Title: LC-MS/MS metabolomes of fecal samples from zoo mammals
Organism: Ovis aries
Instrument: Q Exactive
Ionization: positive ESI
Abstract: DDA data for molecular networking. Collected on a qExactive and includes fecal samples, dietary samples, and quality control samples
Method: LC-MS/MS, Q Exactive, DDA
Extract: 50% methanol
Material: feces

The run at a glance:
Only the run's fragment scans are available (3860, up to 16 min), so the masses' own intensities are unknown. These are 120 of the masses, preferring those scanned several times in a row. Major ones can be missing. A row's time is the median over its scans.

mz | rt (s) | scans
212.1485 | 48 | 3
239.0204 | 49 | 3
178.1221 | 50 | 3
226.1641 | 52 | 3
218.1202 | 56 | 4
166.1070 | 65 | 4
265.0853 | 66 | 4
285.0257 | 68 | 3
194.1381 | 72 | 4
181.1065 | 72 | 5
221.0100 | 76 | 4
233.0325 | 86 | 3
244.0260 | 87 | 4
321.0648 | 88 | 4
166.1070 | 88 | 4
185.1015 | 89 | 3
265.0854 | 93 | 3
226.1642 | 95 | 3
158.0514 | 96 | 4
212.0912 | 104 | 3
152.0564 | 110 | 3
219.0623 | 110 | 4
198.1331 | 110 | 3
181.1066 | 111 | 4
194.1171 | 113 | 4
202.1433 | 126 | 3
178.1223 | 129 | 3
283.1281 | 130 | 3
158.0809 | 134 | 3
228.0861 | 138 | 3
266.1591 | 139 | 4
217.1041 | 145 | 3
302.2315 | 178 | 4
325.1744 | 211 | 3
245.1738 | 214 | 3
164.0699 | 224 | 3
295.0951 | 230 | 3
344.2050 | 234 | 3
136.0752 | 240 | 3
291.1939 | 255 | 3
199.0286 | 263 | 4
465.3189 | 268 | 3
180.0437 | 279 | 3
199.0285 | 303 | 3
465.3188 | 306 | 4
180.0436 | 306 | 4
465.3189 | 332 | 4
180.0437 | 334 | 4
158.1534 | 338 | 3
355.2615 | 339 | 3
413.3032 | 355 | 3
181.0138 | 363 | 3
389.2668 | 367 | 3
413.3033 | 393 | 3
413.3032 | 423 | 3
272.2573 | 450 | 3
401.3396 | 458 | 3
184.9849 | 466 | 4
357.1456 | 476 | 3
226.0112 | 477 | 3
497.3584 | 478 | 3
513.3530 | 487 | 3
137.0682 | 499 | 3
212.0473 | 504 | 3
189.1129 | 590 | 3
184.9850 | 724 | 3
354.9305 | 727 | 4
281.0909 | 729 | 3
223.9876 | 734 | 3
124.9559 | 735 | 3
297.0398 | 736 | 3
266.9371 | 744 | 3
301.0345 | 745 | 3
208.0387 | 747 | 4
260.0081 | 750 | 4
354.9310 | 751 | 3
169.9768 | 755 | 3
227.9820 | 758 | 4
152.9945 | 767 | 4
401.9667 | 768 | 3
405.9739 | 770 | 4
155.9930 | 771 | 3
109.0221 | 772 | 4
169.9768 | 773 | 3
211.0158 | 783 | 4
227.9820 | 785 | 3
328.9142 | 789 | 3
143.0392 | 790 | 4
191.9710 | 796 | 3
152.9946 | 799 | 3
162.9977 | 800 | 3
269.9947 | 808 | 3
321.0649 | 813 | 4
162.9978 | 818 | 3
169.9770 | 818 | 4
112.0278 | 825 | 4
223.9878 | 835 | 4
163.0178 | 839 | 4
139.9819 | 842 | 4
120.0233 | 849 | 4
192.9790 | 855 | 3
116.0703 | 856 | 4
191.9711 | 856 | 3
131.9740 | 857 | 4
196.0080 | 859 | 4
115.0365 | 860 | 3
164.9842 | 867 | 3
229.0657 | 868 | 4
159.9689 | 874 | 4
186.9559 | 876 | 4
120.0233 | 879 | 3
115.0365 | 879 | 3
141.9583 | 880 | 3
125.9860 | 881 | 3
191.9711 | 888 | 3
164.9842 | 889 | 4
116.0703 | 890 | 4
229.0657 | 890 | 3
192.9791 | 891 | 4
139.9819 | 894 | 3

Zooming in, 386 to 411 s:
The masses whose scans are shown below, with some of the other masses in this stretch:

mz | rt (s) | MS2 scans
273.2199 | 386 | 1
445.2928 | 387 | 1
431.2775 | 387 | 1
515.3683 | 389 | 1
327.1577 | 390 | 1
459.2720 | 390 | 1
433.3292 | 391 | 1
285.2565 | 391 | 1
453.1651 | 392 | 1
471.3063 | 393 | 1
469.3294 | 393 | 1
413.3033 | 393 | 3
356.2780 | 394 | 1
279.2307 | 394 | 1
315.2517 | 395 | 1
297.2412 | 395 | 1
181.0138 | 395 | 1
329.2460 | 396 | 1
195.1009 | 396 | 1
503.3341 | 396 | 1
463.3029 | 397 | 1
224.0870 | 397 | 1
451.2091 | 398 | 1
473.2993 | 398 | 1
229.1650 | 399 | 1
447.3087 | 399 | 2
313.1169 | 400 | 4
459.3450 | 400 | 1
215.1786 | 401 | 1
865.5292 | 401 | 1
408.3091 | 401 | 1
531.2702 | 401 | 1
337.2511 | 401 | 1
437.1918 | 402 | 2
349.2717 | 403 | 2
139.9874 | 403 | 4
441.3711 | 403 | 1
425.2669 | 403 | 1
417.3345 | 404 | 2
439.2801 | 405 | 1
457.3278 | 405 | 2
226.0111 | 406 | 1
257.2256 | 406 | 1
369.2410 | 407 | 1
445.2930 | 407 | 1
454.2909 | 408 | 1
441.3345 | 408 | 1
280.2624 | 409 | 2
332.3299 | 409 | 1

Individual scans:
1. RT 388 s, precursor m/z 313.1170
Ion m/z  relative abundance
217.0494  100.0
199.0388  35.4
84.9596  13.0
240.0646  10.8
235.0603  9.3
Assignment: Level 4: C17H16N2O4 | [M+H]+.
Peaks:
  199.0388: C12H7O3+ (loss of C5H10N2O)
  217.0494: C12H9O4+ (loss of C5H8N2)
  240.0646: C14H10NO3+ (loss of C3H7NO)

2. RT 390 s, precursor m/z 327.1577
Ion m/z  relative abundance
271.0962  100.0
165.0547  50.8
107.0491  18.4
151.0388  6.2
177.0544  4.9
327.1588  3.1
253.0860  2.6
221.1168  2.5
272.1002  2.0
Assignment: Ion C20H23O4+, likely [M+H]+ of C20H22O4; structure open. Confidence 0.98. Class: Linear 1,3-diarylpropanoids.
Possible structures for C20H22O4 [M+H]+ (probability):
  CC(C)=CCc1c(O)ccc(C(=O)CCc2ccc(O)cc2)c1O: 0.26
  something else: 0.74
Peaks:
  107.0491: C7H7O+
  151.0388: C8H7O3+ (loss of C12H16O)
  165.0547: C9H9O3+ (loss of C11H14O)
  177.0544: C10H9O3+ (loss of C10H14O)
  271.0962: C16H15O4+ (loss of C4H8)
  327.1588: precursor

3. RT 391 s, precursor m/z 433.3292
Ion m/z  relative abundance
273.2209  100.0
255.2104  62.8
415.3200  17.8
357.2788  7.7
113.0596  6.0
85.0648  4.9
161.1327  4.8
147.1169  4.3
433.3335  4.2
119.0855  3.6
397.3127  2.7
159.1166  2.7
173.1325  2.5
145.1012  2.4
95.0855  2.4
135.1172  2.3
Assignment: Ion formula C27H45O4+; adduct and structure open. Confidence 1.00.
Peaks:
  85.0648: C5H9O+
  113.0596: C6H9O2+
  147.1169: C11H15+
  161.1327: C12H17+
  255.2104: C19H27+ (loss of C8H18O4)
  273.2209: C19H29O+ (loss of C8H16O3)
  357.2788: C24H37O2+ (loss of C3H8O2)
  415.3200: C27H43O3+ (loss of H2O)
  433.3335: precursor

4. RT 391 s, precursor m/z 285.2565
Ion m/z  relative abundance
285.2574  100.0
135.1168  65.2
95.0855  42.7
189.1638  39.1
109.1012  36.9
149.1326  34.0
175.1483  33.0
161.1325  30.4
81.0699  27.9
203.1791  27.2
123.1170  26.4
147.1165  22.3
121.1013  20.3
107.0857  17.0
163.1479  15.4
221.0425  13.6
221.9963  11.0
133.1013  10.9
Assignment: Ion formula C21H33+; adduct and structure open. Confidence 1.00. Class: Steroids and steroid derivatives.
Possible structures (probability):
  pregnanediol, CC(O)C1CCC2C3CCC4CC(O)CCC4(C)C3CCC12C as [M+H-2H2O]+: 0.23
  5alpha-pregnene-3beta-ol, C=CC1CCC2C3CCC4CC(O)CCC4(C)C3CCC12C as [M+H-H2O]+: 0.04
  something else: 0.73
Peaks:
  81.0699: C6H9+
  95.0855: C7H11+ (loss of C14H22)
  107.0857: C8H11+ (loss of C13H22)
  109.1012: C8H13+ (loss of C13H20)
  121.1013: C9H13+ (loss of C12H20)
  123.1170: C9H15+ (loss of C12H18)
  133.1013: C10H13+ (loss of C11H20)
  135.1168: C10H15+ (loss of C11H18)
  147.1165: C11H15+ (loss of C10H18)
  149.1326: C11H17+ (loss of C10H16)
  161.1325: C12H17+ (loss of C9H16)
  163.1479: C12H19+ (loss of C9H14)
  175.1483: C13H19+ (loss of C8H14)
  189.1638: C14H21+ (loss of C7H12)
  203.1791: C15H23+ (loss of C6H10)
  285.2574: precursor

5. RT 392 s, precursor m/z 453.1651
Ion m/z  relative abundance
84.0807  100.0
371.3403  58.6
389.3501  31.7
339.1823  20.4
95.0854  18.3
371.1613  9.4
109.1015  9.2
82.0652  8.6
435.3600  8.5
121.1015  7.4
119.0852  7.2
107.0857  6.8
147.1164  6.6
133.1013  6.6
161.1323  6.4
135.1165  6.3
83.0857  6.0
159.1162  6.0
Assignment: By mass alone: 161.1323 C12H17+, 159.1162 C12H15+, 147.1164 C11H15+, 135.1165 C10H15+, 133.1013 C10H13+, 121.1015 C9H13+, 119.0852 C9H11+, 109.1015 C8H13+, 107.0857 C8H11+, 95.0854 C7H11+, 84.0807 C5H10N+, 83.0857 C6H11+, 82.0652 C5H8N+. Commonly read as 84.0807 (lysine or pipecolate immonium), though other structures fit.

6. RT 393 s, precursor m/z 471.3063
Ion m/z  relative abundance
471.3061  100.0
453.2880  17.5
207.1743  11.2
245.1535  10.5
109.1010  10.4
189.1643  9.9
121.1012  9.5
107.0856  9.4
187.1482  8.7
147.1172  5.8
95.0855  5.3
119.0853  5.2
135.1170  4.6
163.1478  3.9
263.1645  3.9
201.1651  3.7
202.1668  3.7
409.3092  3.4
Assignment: Tentative composition C27H44NaO5+. A better scan would help confirm this. Confidence 0.75.
Peaks:
  95.0855: C7H11+
  107.0856: C8H11+
  109.1010: C8H13+
  119.0853: C9H11+
  121.1012: C9H13+
  135.1170: C10H15+
  147.1172: C11H15+
  163.1478: C12H19+
  187.1482: C14H19+
  189.1643: C14H21+
  207.1743: C14H23O+
  245.1535: C16H21O2+
  263.1645: C16H23O3+
  471.3061: precursor

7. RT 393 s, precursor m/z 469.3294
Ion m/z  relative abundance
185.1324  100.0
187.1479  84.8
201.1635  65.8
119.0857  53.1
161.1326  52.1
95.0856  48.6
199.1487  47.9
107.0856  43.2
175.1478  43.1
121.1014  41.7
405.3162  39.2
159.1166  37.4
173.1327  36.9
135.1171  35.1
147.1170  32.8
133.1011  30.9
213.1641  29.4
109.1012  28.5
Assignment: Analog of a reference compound (C=C(C)C1CCC2(C(=O)O)CCC3(C)C(CCC4C5(C)CCC(=O)C(C)(C)C5C(O)CC43C)C12); mass difference -2.0157, -H2. Ion C30H45O4+, neutral C30H44O4. Probably two fewer hydrogens (one more ring or double bond); the site is not known. The formula is firmer than the structure.
Peaks:
  95.0856: C7H11+
  107.0856: C8H11+
  109.1012: C8H13+
  119.0857: C9H11+
  121.1014: C9H13+
  133.1011: C10H13+
  135.1171: C10H15+
  147.1170: C11H15+
  159.1166: C12H15+
  161.1326: C12H17+
  173.1327: C13H17+
  175.1478: C13H19+
  185.1324: C14H17+
  187.1479: C14H19+
  199.1487: C15H19+
  201.1635: C15H21+
  213.1641: C16H21+
  405.3162: C29H41O+ (loss of CH2O2 + H2O)

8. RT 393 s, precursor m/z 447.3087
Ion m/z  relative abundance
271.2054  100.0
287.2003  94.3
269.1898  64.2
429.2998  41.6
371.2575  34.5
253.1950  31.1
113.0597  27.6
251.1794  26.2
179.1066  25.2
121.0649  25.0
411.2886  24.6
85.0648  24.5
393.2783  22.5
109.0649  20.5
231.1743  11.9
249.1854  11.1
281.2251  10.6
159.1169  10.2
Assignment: Ion formula C27H43O5+; adduct and structure open. Confidence 1.00.
Peaks:
  85.0648: C5H9O+
  109.0649: C7H9O+
  113.0597: C6H9O2+
  121.0649: C8H9O+
  159.1169: C12H15+
  179.1066: C11H15O2+
  231.1743: C16H23O+
  249.1854: C16H25O2+ (loss of C11H18O3)
  253.1950: C19H25+ (loss of C8H18O5)
  269.1898: C19H25O+ (loss of C8H18O4)
  271.2054: C19H27O+ (loss of C8H16O4)
  287.2003: C19H27O2+ (loss of C8H16O3)
  371.2575: C24H35O3+ (loss of C3H8O2)
  393.2783: C27H37O2+ (loss of 3 H2O)
  411.2886: C27H39O3+ (loss of 2 H2O)
  429.2998: C27H41O4+ (loss of H2O)

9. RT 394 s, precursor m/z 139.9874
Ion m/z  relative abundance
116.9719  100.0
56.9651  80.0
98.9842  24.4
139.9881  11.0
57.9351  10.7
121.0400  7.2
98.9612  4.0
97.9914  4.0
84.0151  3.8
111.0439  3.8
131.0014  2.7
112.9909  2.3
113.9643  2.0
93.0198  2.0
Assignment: Likely inorganic or metal-containing ion. Confidence 0.80.

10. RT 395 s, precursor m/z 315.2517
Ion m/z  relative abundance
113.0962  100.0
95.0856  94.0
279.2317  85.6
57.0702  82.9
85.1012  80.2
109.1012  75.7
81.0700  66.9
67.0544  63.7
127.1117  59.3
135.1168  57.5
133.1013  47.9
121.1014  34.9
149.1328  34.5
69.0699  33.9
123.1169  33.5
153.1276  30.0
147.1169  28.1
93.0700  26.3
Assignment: Ion C18H35O4+, likely [M+H]+ of C18H34O4; structure open. Confidence 0.90. Class: Fatty Acyls.
Peaks:
  57.0702: C4H9+
  67.0544: C5H7+
  69.0699: C5H9+
  81.0700: C6H9+
  85.1012: C6H13+
  93.0700: C7H9+
  95.0856: C7H11+
  109.1012: C8H13+
  113.0962: C7H13O+
  121.1014: C9H13+
  123.1169: C9H15+ (loss of C9H20O4)
  127.1117: C8H15O+ (loss of C10H20O3)
  133.1013: C10H13+
  135.1168: C10H15+
  147.1169: C11H15+
  149.1328: C11H17+
  153.1276: C10H17O+ (loss of C8H18O3)
  279.2317: C18H31O2+ (loss of 2 H2O)

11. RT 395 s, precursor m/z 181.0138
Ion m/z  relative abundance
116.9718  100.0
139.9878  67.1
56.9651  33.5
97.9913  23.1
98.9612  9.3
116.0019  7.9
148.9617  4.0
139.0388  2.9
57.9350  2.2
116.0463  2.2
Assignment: Likely inorganic or metal-containing ion. Confidence 0.80.

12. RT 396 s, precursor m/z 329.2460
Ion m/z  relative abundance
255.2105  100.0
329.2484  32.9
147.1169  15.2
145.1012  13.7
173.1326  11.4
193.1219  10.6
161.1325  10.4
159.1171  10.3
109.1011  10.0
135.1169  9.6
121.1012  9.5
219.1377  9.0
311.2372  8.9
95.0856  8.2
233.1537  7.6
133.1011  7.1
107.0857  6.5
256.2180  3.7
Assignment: Ion formula C22H33O2+; adduct and structure open. Confidence 1.00. Class: Steroids and steroid derivatives.
Peaks:
  95.0856: C7H11+
  107.0857: C8H11+
  109.1011: C8H13+
  121.1012: C9H13+
  133.1011: C10H13+ (loss of C12H20O2)
  135.1169: C10H15+ (loss of C12H18O2)
  145.1012: C11H13+ (loss of C11H20O2)
  147.1169: C11H15+ (loss of C11H18O2)
  159.1171: C12H15+ (loss of C10H18O2)
  161.1325: C12H17+ (loss of C10H16O2)
  173.1326: C13H17+ (loss of C9H16O2)
  193.1219: C12H17O2+ (loss of C10H16)
  219.1377: C14H19O2+ (loss of C8H14)
  233.1537: C15H21O2+ (loss of C7H12)
  255.2105: C19H27+ (loss of C3H6O2)
  311.2372: C22H31O+ (loss of H2O)
  329.2484: precursor

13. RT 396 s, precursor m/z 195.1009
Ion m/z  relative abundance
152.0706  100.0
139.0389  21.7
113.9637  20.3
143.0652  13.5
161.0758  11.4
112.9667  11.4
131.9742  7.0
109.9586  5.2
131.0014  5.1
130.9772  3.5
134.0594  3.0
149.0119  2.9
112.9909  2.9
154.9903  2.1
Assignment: Ion formula C11H15O3+; adduct and structure open. A better scan would help confirm this. Some main peaks are unassigned, so the spectrum may be mixed.

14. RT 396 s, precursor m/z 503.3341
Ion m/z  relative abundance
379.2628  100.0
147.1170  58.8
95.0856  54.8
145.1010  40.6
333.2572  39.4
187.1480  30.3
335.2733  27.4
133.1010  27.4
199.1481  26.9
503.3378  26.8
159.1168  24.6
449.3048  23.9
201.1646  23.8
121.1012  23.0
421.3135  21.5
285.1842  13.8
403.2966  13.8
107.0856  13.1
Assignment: Ion formula C30H47O6+; adduct and structure open. Confidence 0.98.
Peaks:
  95.0856: C7H11+
  107.0856: C8H11+
  121.1012: C9H13+
  133.1010: C10H13+
  145.1010: C11H13+
  147.1170: C11H15+
  159.1168: C12H15+
  187.1480: C14H19+
  199.1481: C15H19+
  201.1646: C15H21+
  285.1842: C19H25O2+
  335.2733: C25H35+ (loss of C5H12O6)
  449.3048: C30H41O3+ (loss of 3 H2O)
  503.3378: precursor

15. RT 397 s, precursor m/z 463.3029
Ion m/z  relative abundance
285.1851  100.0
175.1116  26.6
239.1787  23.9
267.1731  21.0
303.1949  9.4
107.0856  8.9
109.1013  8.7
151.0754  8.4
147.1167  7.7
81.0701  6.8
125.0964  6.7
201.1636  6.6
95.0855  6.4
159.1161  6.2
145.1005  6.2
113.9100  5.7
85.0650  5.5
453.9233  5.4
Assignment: Tentative composition C27H43O6+. Confidence 0.81.
Peaks:
  81.0701: C6H9+
  85.0650: C5H9O+
  95.0855: C7H11+
  107.0856: C8H11+
  109.1013: C8H13+
  125.0964: C8H13O+
  145.1005: C11H13+
  147.1167: C11H15+
  151.0754: C9H11O2+
  159.1161: C12H15+
  175.1116: C12H15O+
  201.1636: C15H21+
  239.1787: C18H23+
  285.1851: C19H25O2+ (loss of C8H18O4)
  303.1949: C19H27O3+ (loss of C8H16O3)

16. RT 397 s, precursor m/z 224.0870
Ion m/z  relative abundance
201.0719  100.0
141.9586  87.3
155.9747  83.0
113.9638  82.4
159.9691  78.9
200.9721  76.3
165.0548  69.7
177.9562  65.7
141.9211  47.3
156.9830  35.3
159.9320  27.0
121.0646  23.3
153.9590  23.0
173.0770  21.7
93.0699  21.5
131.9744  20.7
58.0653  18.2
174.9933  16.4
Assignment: By mass alone: 121.0646 C8H9O+, 93.0699 C7H9+, 58.0653 C3H8N+.

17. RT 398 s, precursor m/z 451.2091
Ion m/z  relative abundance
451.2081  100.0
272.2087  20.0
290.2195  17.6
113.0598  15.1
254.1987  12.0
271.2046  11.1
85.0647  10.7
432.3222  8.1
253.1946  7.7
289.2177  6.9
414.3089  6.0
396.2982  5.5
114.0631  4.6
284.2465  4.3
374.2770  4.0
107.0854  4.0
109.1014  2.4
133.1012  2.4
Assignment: By mass alone: 133.1012 C10H13+, 113.0598 C6H9O2+, 109.1014 C8H13+, 107.0854 C8H11+, 85.0647 C5H9O+.

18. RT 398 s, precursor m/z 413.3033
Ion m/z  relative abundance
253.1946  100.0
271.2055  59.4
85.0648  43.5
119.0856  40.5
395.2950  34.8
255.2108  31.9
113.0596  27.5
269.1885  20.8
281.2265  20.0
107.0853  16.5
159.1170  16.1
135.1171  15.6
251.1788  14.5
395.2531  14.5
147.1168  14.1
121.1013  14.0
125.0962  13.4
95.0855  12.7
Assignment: Ion formula C27H41O3+; adduct and structure open. Confidence 0.99. Class: Steroids and steroid derivatives.
Peaks:
  85.0648: C5H9O+
  95.0855: C7H11+
  107.0853: C8H11+
  113.0596: C6H9O2+
  119.0856: C9H11+
  121.1013: C9H13+
  125.0962: C8H13O+
  135.1171: C10H15+
  147.1168: C11H15+
  159.1170: C12H15+
  251.1788: C19H23+ (loss of C8H18O3)
  253.1946: C19H25+ (loss of C8H16O3)
  255.2108: C19H27+ (loss of C8H14O3)
  271.2055: C19H27O+ (loss of C8H14O2)
  281.2265: C21H29+ (loss of C6H12O3)
  395.2950: C27H39O2+ (loss of H2O)

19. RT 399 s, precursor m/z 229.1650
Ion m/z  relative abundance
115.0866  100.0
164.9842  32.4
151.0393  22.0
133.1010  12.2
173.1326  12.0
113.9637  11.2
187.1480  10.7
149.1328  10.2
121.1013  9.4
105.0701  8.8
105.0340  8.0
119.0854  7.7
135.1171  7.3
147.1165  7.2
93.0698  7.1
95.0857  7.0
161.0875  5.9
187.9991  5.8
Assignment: Tentative composition C10H21N4O2+. A better scan would help confirm this.

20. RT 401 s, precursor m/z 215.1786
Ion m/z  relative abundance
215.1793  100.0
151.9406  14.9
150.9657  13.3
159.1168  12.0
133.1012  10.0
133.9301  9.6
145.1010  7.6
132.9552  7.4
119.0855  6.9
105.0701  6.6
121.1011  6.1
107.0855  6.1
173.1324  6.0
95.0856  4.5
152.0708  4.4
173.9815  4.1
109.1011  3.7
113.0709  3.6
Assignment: Ion formula C16H23+; adduct and structure open. A better scan would help confirm this. Confidence 0.98.
Peaks:
  95.0856: C7H11+ (loss of C9H12)
  105.0701: C8H9+ (loss of C8H14)
  107.0855: C8H11+ (loss of C8H12)
  109.1011: C8H13+ (loss of C8H10)
  119.0855: C9H11+ (loss of C7H12)
  121.1011: C9H13+ (loss of C7H10)
  133.1012: C10H13+ (loss of C6H10)
  145.1010: C11H13+ (loss of C5H10)
  159.1168: C12H15+ (loss of C4H8)
  173.1324: C13H17+ (loss of C3H6)
  215.1793: precursor

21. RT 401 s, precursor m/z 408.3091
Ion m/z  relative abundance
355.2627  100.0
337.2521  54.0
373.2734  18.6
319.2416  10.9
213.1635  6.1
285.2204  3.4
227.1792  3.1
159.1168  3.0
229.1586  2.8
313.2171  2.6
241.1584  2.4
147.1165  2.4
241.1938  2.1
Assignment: Ion C24H42NO4+, likely [M+NH4]+ of C24H38O4; structure open. Confidence 0.94. Class: Steroids and steroid derivatives.
Possible structures for C24H38O4 [M+NH4]+ (probability):
  12alpha-hydroxy-3-oxo-5beta-cholan-24-oate, CC(CCC(=O)O)C1CCC2C3CCC4CC(=O)CCC4(C)C3CC(O)C12C: 0.28
  7alpha-hydroxy-3-oxo-5beta-cholan-24-oate, CC(CCC(=O)O)C1CCC2C3C(O)CC4CC(=O)CCC4(C)C3CCC12C: 0.21
  CC(CCC(=O)O)C1CCC2C3CC(=O)C4CC(O)CCC4(C)C3CCC12C: 0.03
  something else: 0.48
Peaks:
  213.1635: C16H21+
  319.2416: C24H31+
  337.2521: C24H33O+
  355.2627: C24H35O2+ (loss of 2 H2O + NH3)
  373.2734: C24H37O3+ (loss of H2O + NH3)

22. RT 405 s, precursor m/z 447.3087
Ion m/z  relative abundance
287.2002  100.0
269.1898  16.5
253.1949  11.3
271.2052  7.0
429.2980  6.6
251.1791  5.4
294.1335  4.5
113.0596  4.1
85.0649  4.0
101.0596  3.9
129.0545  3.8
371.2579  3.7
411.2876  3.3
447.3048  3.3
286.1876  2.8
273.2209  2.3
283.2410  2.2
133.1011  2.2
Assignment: Ion formula C27H43O5+; adduct and structure open. Confidence 1.00. Class: Steroids and steroid derivatives.
Peaks:
  85.0649: C5H9O+
  113.0596: C6H9O2+
  253.1949: C19H25+ (loss of C8H18O5)
  269.1898: C19H25O+ (loss of C8H18O4)
  271.2052: C19H27O+ (loss of C8H16O4)
  287.2002: C19H27O2+ (loss of C8H16O3)

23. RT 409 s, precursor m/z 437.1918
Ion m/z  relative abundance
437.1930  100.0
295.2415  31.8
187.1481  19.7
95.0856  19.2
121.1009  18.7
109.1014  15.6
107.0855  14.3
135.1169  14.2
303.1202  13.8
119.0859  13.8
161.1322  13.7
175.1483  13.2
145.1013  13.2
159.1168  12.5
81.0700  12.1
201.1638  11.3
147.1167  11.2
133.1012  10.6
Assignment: By mass alone: 161.1322 C12H17+, 159.1168 C12H15+, 147.1167 C11H15+, 145.1013 C11H13+, 135.1169 C10H15+, 133.1012 C10H13+, 121.1009 C9H13+, 119.0859 C9H11+, 109.1014 C8H13+, 107.0855 C8H11+, 95.0856 C7H11+, 81.0700 C6H9+.

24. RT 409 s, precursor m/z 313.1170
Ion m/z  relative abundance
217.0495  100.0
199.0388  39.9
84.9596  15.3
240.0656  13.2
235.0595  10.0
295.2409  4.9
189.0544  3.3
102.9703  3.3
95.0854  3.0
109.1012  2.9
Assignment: Candidate ion formulas, none certain: C17H17N2O4+, score 0.88. Top candidate: [M+H]+ of C17H16N2O4. Under C17H17N2O4+: assigned ions: 240.0656 C14H10NO3+, 217.0495 C12H9O4+, 199.0388 C12H7O3+.

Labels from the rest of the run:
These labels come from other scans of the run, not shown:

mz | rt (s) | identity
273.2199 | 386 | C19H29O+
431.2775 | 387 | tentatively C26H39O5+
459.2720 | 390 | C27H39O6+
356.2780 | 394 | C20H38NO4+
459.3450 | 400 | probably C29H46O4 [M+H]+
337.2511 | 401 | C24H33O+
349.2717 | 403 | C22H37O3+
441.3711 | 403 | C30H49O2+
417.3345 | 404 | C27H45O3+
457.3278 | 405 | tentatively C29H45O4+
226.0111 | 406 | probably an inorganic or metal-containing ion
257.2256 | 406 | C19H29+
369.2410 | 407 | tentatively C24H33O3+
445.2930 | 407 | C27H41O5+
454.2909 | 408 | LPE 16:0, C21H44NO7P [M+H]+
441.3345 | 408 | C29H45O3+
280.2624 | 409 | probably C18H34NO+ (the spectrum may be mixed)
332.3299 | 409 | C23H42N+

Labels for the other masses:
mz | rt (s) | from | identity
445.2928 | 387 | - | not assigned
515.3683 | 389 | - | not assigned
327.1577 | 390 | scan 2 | probably C20H22O4 [M+H]+
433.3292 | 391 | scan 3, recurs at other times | C27H45O4+ (perhaps background, or a peak's tail)
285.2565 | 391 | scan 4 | C21H33+
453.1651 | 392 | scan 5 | not assigned
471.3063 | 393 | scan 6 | tentatively C27H44NaO5+
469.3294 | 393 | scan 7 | C30H45O4+
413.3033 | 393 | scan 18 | C27H41O3+
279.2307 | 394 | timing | probably [M+H-2H2O]+ of the molecule that gives 315.2517 (C18H34O4)
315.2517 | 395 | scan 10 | probably C18H34O4 [M+H]+
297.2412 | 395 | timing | probably [M+H-H2O]+ of the molecule that gives 315.2517 (C18H34O4)
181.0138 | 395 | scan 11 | probably an inorganic or metal-containing ion
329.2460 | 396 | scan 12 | C22H33O2+
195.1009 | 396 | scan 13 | probably C11H15O3+ (the spectrum may be mixed)
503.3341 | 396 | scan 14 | C30H47O6+
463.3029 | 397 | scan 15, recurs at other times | tentatively C27H43O6+ (perhaps background, or a peak's tail)
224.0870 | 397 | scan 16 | not assigned
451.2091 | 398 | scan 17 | not assigned
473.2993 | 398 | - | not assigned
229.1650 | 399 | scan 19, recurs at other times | tentatively C10H21N4O2+ (perhaps background, or a peak's tail)
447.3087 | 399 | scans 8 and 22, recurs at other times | C27H43O5+ (perhaps background, or a peak's tail)
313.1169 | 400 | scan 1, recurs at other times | probably C17H16N2O4 [M+H]+ (perhaps background, or a peak's tail)
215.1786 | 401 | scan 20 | probably C16H23+
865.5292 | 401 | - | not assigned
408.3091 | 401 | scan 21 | probably C24H38O4 [M+NH4]+
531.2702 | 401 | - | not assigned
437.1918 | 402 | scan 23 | not assigned
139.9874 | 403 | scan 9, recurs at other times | probably an inorganic or metal-containing ion (perhaps background, or a peak's tail)
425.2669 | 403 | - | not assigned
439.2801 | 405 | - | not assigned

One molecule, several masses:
- At 395 s, 3 masses probably come from one molecule, C18H34O4: 315.2517 [M+H]+, 297.2412 [M+H-H2O]+ and 279.2307 [M+H-2H2O]+.